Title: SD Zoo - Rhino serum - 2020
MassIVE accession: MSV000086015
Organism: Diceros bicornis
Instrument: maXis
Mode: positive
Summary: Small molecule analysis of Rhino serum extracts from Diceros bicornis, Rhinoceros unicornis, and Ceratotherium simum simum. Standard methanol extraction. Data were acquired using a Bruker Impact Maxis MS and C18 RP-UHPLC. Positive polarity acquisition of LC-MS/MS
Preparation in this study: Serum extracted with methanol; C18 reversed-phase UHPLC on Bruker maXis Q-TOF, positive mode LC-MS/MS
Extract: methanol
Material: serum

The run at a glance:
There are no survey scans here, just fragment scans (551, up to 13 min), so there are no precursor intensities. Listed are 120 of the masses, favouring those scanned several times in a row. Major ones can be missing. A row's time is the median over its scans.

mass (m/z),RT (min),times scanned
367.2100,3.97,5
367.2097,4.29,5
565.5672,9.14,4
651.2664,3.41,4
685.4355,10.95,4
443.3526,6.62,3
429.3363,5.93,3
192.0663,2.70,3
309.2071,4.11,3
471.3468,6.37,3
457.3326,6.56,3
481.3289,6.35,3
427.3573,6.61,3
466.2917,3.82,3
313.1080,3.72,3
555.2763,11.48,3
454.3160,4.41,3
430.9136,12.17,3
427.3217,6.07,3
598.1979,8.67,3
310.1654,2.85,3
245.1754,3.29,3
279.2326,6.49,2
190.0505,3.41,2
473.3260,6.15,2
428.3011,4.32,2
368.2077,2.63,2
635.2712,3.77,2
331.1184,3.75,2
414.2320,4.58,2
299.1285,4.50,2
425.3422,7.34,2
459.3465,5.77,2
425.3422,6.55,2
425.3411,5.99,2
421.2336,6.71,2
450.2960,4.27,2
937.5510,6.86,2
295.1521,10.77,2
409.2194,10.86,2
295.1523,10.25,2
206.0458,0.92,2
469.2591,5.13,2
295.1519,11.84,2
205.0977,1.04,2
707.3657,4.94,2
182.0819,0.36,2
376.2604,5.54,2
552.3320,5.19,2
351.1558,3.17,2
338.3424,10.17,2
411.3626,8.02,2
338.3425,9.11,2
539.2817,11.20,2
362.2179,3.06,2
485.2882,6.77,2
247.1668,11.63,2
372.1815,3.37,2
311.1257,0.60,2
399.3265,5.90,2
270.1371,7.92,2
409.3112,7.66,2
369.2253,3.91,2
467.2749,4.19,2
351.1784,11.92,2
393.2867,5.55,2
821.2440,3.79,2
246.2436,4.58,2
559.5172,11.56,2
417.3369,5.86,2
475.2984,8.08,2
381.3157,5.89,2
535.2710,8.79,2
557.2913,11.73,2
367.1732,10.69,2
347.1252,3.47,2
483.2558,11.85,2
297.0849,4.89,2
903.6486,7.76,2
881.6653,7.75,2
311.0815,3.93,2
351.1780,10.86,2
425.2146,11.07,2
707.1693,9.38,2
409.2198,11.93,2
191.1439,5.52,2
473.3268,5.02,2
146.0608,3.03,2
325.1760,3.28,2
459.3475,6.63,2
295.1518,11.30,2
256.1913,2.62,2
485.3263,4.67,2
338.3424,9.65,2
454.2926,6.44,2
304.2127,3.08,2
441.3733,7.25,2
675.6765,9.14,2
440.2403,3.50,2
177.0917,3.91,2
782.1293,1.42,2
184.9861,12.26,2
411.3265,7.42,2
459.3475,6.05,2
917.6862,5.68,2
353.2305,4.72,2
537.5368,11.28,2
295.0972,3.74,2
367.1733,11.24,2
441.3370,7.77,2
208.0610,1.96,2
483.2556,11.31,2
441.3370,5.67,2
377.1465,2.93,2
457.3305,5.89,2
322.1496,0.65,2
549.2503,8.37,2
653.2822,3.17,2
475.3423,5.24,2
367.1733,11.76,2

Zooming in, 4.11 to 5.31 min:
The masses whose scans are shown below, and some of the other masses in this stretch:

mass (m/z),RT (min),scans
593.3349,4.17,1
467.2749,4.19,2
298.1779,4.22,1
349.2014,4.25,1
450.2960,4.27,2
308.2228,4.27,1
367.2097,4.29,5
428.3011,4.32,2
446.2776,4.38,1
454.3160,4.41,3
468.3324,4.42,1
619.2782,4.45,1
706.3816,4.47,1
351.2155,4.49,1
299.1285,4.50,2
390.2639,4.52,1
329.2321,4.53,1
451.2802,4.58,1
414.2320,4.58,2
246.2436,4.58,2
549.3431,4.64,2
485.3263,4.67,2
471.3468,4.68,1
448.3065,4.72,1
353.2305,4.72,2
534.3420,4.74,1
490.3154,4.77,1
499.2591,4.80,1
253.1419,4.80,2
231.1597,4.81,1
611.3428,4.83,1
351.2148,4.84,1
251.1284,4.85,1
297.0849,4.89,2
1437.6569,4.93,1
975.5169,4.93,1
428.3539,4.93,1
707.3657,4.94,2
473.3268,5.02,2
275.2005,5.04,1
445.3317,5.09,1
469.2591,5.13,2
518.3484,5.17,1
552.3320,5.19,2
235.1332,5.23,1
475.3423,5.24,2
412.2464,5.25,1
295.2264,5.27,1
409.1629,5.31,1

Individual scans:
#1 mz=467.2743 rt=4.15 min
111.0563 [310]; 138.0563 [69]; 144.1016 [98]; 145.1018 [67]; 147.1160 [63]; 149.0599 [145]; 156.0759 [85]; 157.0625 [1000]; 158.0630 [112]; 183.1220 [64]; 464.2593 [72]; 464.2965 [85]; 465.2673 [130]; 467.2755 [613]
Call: Small ions: 145.1018 C11H13+, 138.0563 C7H8NO2+, 111.0563 C5H7N2O+.

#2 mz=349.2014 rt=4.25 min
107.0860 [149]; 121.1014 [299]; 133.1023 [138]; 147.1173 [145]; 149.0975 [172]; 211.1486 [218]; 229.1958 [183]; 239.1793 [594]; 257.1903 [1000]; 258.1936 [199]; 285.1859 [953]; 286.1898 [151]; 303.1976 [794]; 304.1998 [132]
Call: Peaks explained: 303.1976 C19H27O3+, 285.1859 C19H25O2+, 257.1903 C18H25O+, 229.1958 C17H25+, 211.1486 C16H19+, 121.1014 C9H13+. C20H29O5+; most likely C20H28O5 as [M+H]+. No structure assigned.
Candidates for C20H28O5 [M+H]+, with the chance of each: 0.15 Gibberellin A53, C=C1CC23CC1(O)CCC2C1(C)CCCC(C)(C(=O)O)C1C3C(=O)O; 0.13 C=C1CC23CC1CCC2C1(CO)CCCC(C)(C(=O)O)C1C3C(=O)O; 0.08 Gibberellin A14, C=C1CC23CC1CCC2C1(C)CCC(O)C(C)(C(=O)O)C1C3C(=O)O; 0.04 C=C1CC23CC1CCC2C1(C)CCCC(C)(C(=O)O)C1(O)C3C(=O)O; 0.60 other

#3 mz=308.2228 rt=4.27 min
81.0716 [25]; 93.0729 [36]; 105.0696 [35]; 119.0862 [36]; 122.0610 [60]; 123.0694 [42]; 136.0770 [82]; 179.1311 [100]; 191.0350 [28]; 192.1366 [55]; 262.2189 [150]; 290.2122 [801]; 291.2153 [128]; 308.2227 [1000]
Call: Fragments: 290.2122 C18H28NO2+, 262.2189 C17H28NO+, 136.0770 C8H10NO+, 122.0610 C7H8NO+. C18H30NO3+; most likely C18H29NO3 as [M+H]+. No structure assigned.

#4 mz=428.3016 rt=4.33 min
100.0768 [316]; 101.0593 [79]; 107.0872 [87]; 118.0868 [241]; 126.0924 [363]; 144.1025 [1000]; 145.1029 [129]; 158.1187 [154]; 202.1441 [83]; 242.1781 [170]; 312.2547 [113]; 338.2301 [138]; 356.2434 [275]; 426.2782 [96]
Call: Ion formula C23H42NO6+; adduct and structure open.
Candidates for C23H41NO6 [M+H]+, with the chance of each: 0.15 CCCCCCC(CCCCCC(C(=O)O)C(=O)O)COC(=O)C1CCN(C)CC1; 0.85 other

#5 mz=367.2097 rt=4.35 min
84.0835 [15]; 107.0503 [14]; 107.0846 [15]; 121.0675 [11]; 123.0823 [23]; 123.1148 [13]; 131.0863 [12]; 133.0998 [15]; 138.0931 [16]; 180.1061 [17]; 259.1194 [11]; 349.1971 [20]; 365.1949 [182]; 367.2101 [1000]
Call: Assigned product ions: 259.1194 C12H19O6+, 131.0863 C10H11+, 107.0503 C7H7O+. Tentative composition C18H32NaO6+.

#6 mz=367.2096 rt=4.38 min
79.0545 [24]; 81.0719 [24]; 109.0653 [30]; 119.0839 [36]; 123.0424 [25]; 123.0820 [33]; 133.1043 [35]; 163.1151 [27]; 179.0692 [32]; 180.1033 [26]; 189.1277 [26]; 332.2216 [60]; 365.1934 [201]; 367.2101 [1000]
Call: Assigned product ions: 179.0692 C8H12NaO3+, 123.0820 C8H11O+. Tentative composition C18H32NaO6+.

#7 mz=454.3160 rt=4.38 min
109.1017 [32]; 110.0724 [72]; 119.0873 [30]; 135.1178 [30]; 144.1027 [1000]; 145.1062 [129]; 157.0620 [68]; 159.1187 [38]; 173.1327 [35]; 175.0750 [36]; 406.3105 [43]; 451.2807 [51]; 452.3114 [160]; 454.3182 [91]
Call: Small ions: 157.0620 C6H9N2O3+, 144.1027 C7H14NO2+.

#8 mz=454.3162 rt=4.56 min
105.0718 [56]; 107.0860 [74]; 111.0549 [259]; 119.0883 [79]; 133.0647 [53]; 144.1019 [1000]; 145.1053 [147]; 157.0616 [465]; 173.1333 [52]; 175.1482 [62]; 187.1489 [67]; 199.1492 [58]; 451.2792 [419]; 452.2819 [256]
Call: Small ions: 173.1333 C13H17+, 157.0616 C6H9N2O3+, 107.0860 C8H11+.

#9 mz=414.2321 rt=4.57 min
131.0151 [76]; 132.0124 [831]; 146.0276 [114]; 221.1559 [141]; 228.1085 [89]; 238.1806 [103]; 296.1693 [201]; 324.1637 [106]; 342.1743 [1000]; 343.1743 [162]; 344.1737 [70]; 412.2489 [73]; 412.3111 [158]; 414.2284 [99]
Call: C21H36NO5S+; most likely C21H35NO5S as [M+H]+. No structure assigned.

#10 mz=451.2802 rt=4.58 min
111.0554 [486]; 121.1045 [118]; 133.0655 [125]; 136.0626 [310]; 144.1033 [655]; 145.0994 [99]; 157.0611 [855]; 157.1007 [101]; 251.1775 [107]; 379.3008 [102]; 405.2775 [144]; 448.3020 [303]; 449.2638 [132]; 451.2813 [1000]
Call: Mass differences fit CH2O2 to 405.2775. Fragment formulas: 405.2775 C23H37N2O4+, 157.0611 C6H9N2O3+, 144.1033 C7H14NO2+, 111.0554 C5H7N2O+. Tentative composition C24H39N2O6+.

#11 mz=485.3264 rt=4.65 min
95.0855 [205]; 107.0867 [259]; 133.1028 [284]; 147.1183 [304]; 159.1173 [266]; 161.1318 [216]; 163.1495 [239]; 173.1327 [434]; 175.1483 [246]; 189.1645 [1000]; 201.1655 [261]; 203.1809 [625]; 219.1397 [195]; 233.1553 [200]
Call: Ion formula C30H45O5+; adduct and structure open.

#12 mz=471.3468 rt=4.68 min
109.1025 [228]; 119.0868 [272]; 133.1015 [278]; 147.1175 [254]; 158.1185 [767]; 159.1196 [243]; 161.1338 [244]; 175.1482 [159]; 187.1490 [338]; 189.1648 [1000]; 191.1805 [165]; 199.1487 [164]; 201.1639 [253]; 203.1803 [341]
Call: Assigned ions: 203.1803 C15H23+, 189.1648 C14H21+, 187.1490 C14H19+, 147.1175 C11H15+, 133.1015 C10H13+, 119.0868 C9H11+. C30H47O4+; most likely C30H46O4 as [M+H]+. No structure assigned.

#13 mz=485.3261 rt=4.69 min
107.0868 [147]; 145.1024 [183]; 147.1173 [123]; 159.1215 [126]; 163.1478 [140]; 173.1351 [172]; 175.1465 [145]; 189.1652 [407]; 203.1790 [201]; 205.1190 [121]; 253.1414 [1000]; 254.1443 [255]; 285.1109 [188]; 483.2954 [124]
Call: Assigned ions: 189.1652 C14H21+, 145.1024 C11H13+, 107.0868 C8H11+. Tentative composition C30H45O5+.

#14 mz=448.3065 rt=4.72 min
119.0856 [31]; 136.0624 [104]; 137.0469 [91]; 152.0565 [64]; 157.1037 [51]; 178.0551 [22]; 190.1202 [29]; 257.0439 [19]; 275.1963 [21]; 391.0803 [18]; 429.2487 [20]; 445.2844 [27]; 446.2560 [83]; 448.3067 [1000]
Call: Peaks explained: 152.0565 C4H10NO5+, 119.0856 C9H11+. Tentative composition C26H42NO5+.

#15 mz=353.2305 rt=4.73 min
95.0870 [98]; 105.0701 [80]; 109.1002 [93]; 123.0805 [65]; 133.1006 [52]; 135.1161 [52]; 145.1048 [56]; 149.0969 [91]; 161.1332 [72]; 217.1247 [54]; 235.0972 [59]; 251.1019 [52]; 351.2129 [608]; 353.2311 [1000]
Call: Ion formula C18H34NaO5+; adduct and structure open. This scan alone may not settle the call.

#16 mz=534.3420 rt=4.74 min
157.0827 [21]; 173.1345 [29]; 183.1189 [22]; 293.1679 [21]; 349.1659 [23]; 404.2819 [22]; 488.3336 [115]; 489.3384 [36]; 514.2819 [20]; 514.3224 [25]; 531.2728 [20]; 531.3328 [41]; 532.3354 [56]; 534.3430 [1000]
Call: Unassigned.

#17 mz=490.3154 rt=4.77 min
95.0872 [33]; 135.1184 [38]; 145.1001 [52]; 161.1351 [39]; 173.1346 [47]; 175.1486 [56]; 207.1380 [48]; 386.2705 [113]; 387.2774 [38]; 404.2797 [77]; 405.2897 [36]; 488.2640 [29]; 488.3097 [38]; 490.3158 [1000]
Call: Small ions: 135.1184 C10H15+.

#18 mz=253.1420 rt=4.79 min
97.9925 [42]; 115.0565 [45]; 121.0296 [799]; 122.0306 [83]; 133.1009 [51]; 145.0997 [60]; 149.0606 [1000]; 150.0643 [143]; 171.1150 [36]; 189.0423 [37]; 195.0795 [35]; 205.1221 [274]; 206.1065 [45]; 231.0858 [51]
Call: Ion formula C12H22NaO4+; adduct and structure open. Another ion of the same compound would help confirm this.

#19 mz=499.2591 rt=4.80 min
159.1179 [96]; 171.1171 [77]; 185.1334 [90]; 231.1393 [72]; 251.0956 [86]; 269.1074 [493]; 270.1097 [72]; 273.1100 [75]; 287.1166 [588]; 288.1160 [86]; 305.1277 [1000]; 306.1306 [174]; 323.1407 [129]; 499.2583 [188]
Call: Small ions: 171.1171 C13H15+, 159.1179 C12H15+.

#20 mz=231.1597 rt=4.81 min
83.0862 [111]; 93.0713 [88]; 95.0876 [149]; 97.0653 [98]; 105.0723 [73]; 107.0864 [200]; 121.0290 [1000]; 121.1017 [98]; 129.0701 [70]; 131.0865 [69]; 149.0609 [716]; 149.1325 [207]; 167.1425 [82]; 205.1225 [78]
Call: Ion formula C12H23O4+; adduct and structure open. This scan alone may not settle the call.

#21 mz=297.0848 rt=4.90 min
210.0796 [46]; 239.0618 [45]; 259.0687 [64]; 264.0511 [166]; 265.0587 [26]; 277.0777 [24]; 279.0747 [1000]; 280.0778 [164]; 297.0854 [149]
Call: Assigned ions: 279.0747 C14H10F3N2O+, 259.0687 C14H9F2N2O+. [M+H]+, C14H11F3N2O2, Cc1c(Nc2ncccc2C(=O)O)cccc1C(F)(F)F, Flunixin [level 2] Stereochemistry is not determined.

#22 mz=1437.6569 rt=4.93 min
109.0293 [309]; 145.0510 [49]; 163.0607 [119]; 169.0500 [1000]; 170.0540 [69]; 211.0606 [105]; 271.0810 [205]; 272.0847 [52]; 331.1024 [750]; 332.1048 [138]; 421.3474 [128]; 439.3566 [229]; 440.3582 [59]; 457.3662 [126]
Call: Level 3: C67H104O33 | [M+H]+ | soyasaponin Ab or isomer | CC(=O)OCC1OC(OC2C(O)COC(OC3C(O)C(C)(C)CC4C5=CCC6C7(C)CCC(OC8OC(C(=O)O)C(O)C(O)C8OC8OC(CO)C(O)C(O)C8OC8OC(CO)C(O)C(O)C8O)C(C)(CO)C7CCC6(C)C5(C)CCC43C)C2O)C(OC(C)=O)C(OC(C)=O)C1OC(C)=O

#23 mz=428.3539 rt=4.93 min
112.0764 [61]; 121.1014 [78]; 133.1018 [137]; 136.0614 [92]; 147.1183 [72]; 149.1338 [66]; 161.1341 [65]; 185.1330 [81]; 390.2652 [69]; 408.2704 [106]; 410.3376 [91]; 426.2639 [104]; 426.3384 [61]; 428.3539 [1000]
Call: Small ions: 161.1341 C12H17+, 149.1338 C11H17+, 147.1183 C11H15+, 133.1018 C10H13+, 121.1014 C9H13+.

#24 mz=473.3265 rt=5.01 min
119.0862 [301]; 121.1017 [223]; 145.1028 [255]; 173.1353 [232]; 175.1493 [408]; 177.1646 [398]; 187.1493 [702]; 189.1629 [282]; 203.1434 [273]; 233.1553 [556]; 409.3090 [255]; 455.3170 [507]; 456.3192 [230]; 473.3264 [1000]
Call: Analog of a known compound (C=C(C)C1CCC2(C(=O)O)CCC3(C)C(CCC4C5(C)CCC(=O)C(C)(C)C5C(O)CC43C)C12); mass difference +1.9793, +O -CH2. Likely C29H44O5, observed as [M+H]+. The scaffold is a hypothesis.

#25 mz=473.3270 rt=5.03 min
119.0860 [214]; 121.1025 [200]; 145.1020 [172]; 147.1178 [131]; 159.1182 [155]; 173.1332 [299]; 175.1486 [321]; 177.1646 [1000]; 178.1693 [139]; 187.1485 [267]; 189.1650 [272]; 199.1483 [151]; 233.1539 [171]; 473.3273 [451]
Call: Fragment formulas: 189.1650 C14H21+, 177.1646 C13H21+, 175.1486 C13H19+, 173.1332 C13H17+. Ion formula C29H45O5+; adduct and structure open.

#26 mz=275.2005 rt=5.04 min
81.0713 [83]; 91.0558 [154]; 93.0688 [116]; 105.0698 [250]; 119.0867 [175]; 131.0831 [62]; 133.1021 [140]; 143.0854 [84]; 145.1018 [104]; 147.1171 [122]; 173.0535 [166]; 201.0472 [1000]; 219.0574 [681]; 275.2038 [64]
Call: Tentative composition C18H27O2+. Another ion of the same compound would help confirm this. Much of the strong signal is not assigned to this ion.

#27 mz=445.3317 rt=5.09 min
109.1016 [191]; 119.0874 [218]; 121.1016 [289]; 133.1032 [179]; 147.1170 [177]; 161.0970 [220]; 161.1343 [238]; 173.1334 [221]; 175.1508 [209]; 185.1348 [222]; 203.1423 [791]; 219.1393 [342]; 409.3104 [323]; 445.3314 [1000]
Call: Tentative composition C28H45O4+. This scan alone may not settle the call.

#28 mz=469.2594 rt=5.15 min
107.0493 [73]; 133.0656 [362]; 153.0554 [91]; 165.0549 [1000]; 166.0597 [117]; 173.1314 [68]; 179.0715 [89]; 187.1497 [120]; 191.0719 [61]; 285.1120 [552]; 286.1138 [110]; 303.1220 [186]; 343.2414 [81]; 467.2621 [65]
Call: Small ions: 153.0554 C8H9O3+.

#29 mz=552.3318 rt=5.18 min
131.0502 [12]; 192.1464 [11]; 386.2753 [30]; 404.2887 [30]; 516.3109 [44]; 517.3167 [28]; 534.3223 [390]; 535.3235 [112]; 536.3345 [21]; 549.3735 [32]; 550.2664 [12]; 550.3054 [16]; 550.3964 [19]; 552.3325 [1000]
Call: Mass differences fit H2O to 534.3223. Tentative composition C33H46NO6+. This scan alone may not settle the call.

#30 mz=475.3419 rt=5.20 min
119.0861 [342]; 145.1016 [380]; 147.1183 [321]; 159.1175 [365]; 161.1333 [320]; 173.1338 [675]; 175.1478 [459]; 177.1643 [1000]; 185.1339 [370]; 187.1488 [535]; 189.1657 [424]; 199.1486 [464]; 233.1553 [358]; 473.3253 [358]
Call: Fragment formulas: 199.1486 C15H19+, 187.1488 C14H19+, 177.1643 C13H21+, 173.1338 C13H17+. C29H47O5+; most likely C29H46O5 as [M+H]+. No structure assigned.

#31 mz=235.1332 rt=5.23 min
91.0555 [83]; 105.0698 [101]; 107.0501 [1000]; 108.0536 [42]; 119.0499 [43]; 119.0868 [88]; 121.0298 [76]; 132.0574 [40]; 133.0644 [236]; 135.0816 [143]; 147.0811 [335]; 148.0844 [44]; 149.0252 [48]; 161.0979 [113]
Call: Peaks explained: 147.0811 C10H11O+, 135.0816 C9H11O+, 107.0501 C7H7O+. Ion formula C14H19O3+; adduct and structure open.

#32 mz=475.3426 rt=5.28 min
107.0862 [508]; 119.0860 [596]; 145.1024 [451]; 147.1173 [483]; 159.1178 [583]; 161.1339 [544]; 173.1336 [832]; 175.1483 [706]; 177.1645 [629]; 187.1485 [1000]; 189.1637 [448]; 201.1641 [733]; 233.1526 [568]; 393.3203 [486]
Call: Fragments: 187.1485 C14H19+, 173.1336 C13H17+. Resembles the [M+H]+ spectrum of ilexgeninA (CC1CCC2(C(=O)O)CCC3(C)C(=CCC4C5(C)CCC(O)C(C)(C(=O)O)C5CCC43C)C2C1(C)O, m/z 503.3367); the precursor differs by -CO. That gives C29H46O5 ([M+H]+). The formula is firmer than the structure.

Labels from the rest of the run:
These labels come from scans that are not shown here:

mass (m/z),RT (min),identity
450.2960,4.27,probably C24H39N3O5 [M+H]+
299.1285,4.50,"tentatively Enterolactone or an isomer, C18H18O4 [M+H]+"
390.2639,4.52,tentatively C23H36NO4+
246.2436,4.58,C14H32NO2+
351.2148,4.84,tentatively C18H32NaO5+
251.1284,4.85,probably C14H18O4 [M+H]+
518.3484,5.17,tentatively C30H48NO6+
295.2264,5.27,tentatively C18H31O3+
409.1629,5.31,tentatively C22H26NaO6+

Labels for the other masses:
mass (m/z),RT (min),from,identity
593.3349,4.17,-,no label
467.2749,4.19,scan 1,no label
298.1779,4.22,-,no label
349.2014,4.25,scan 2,probably C20H28O5 [M+H]+
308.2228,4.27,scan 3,probably C18H29NO3 [M+H]+
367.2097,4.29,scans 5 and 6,tentatively C18H32NaO6+
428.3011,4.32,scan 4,C23H42NO6+
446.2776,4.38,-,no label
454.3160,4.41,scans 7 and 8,no label
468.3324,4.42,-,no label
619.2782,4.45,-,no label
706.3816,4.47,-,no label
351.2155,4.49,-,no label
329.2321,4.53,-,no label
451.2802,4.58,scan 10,tentatively C24H39N2O6+
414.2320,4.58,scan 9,probably C21H35NO5S [M+H]+
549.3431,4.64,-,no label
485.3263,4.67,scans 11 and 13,C30H45O5+
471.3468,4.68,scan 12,probably C30H46O4 [M+H]+
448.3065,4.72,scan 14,tentatively C26H42NO5+
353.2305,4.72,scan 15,probably C18H34NaO5+
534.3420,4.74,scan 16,no label
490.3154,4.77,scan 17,no label
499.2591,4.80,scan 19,no label
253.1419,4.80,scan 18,probably C12H22NaO4+
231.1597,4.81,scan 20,probably C12H23O4+
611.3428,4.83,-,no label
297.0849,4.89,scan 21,"putatively Flunixin, C14H11F3N2O2 [M+H]+"
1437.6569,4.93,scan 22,"tentatively soyasaponin Ab or an isomer, C67H104O33 [M+H]+"
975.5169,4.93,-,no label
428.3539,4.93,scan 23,no label
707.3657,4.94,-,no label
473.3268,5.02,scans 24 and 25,probably C29H44O5 [M+H]+
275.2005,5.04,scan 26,tentatively C18H27O2+ (the spectrum may be mixed)
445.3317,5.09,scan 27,tentatively C28H45O4+
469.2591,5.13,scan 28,no label
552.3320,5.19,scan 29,tentatively C33H46NO6+
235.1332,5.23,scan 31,C14H19O3+
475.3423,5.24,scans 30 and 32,probably C29H46O5 [M+H]+
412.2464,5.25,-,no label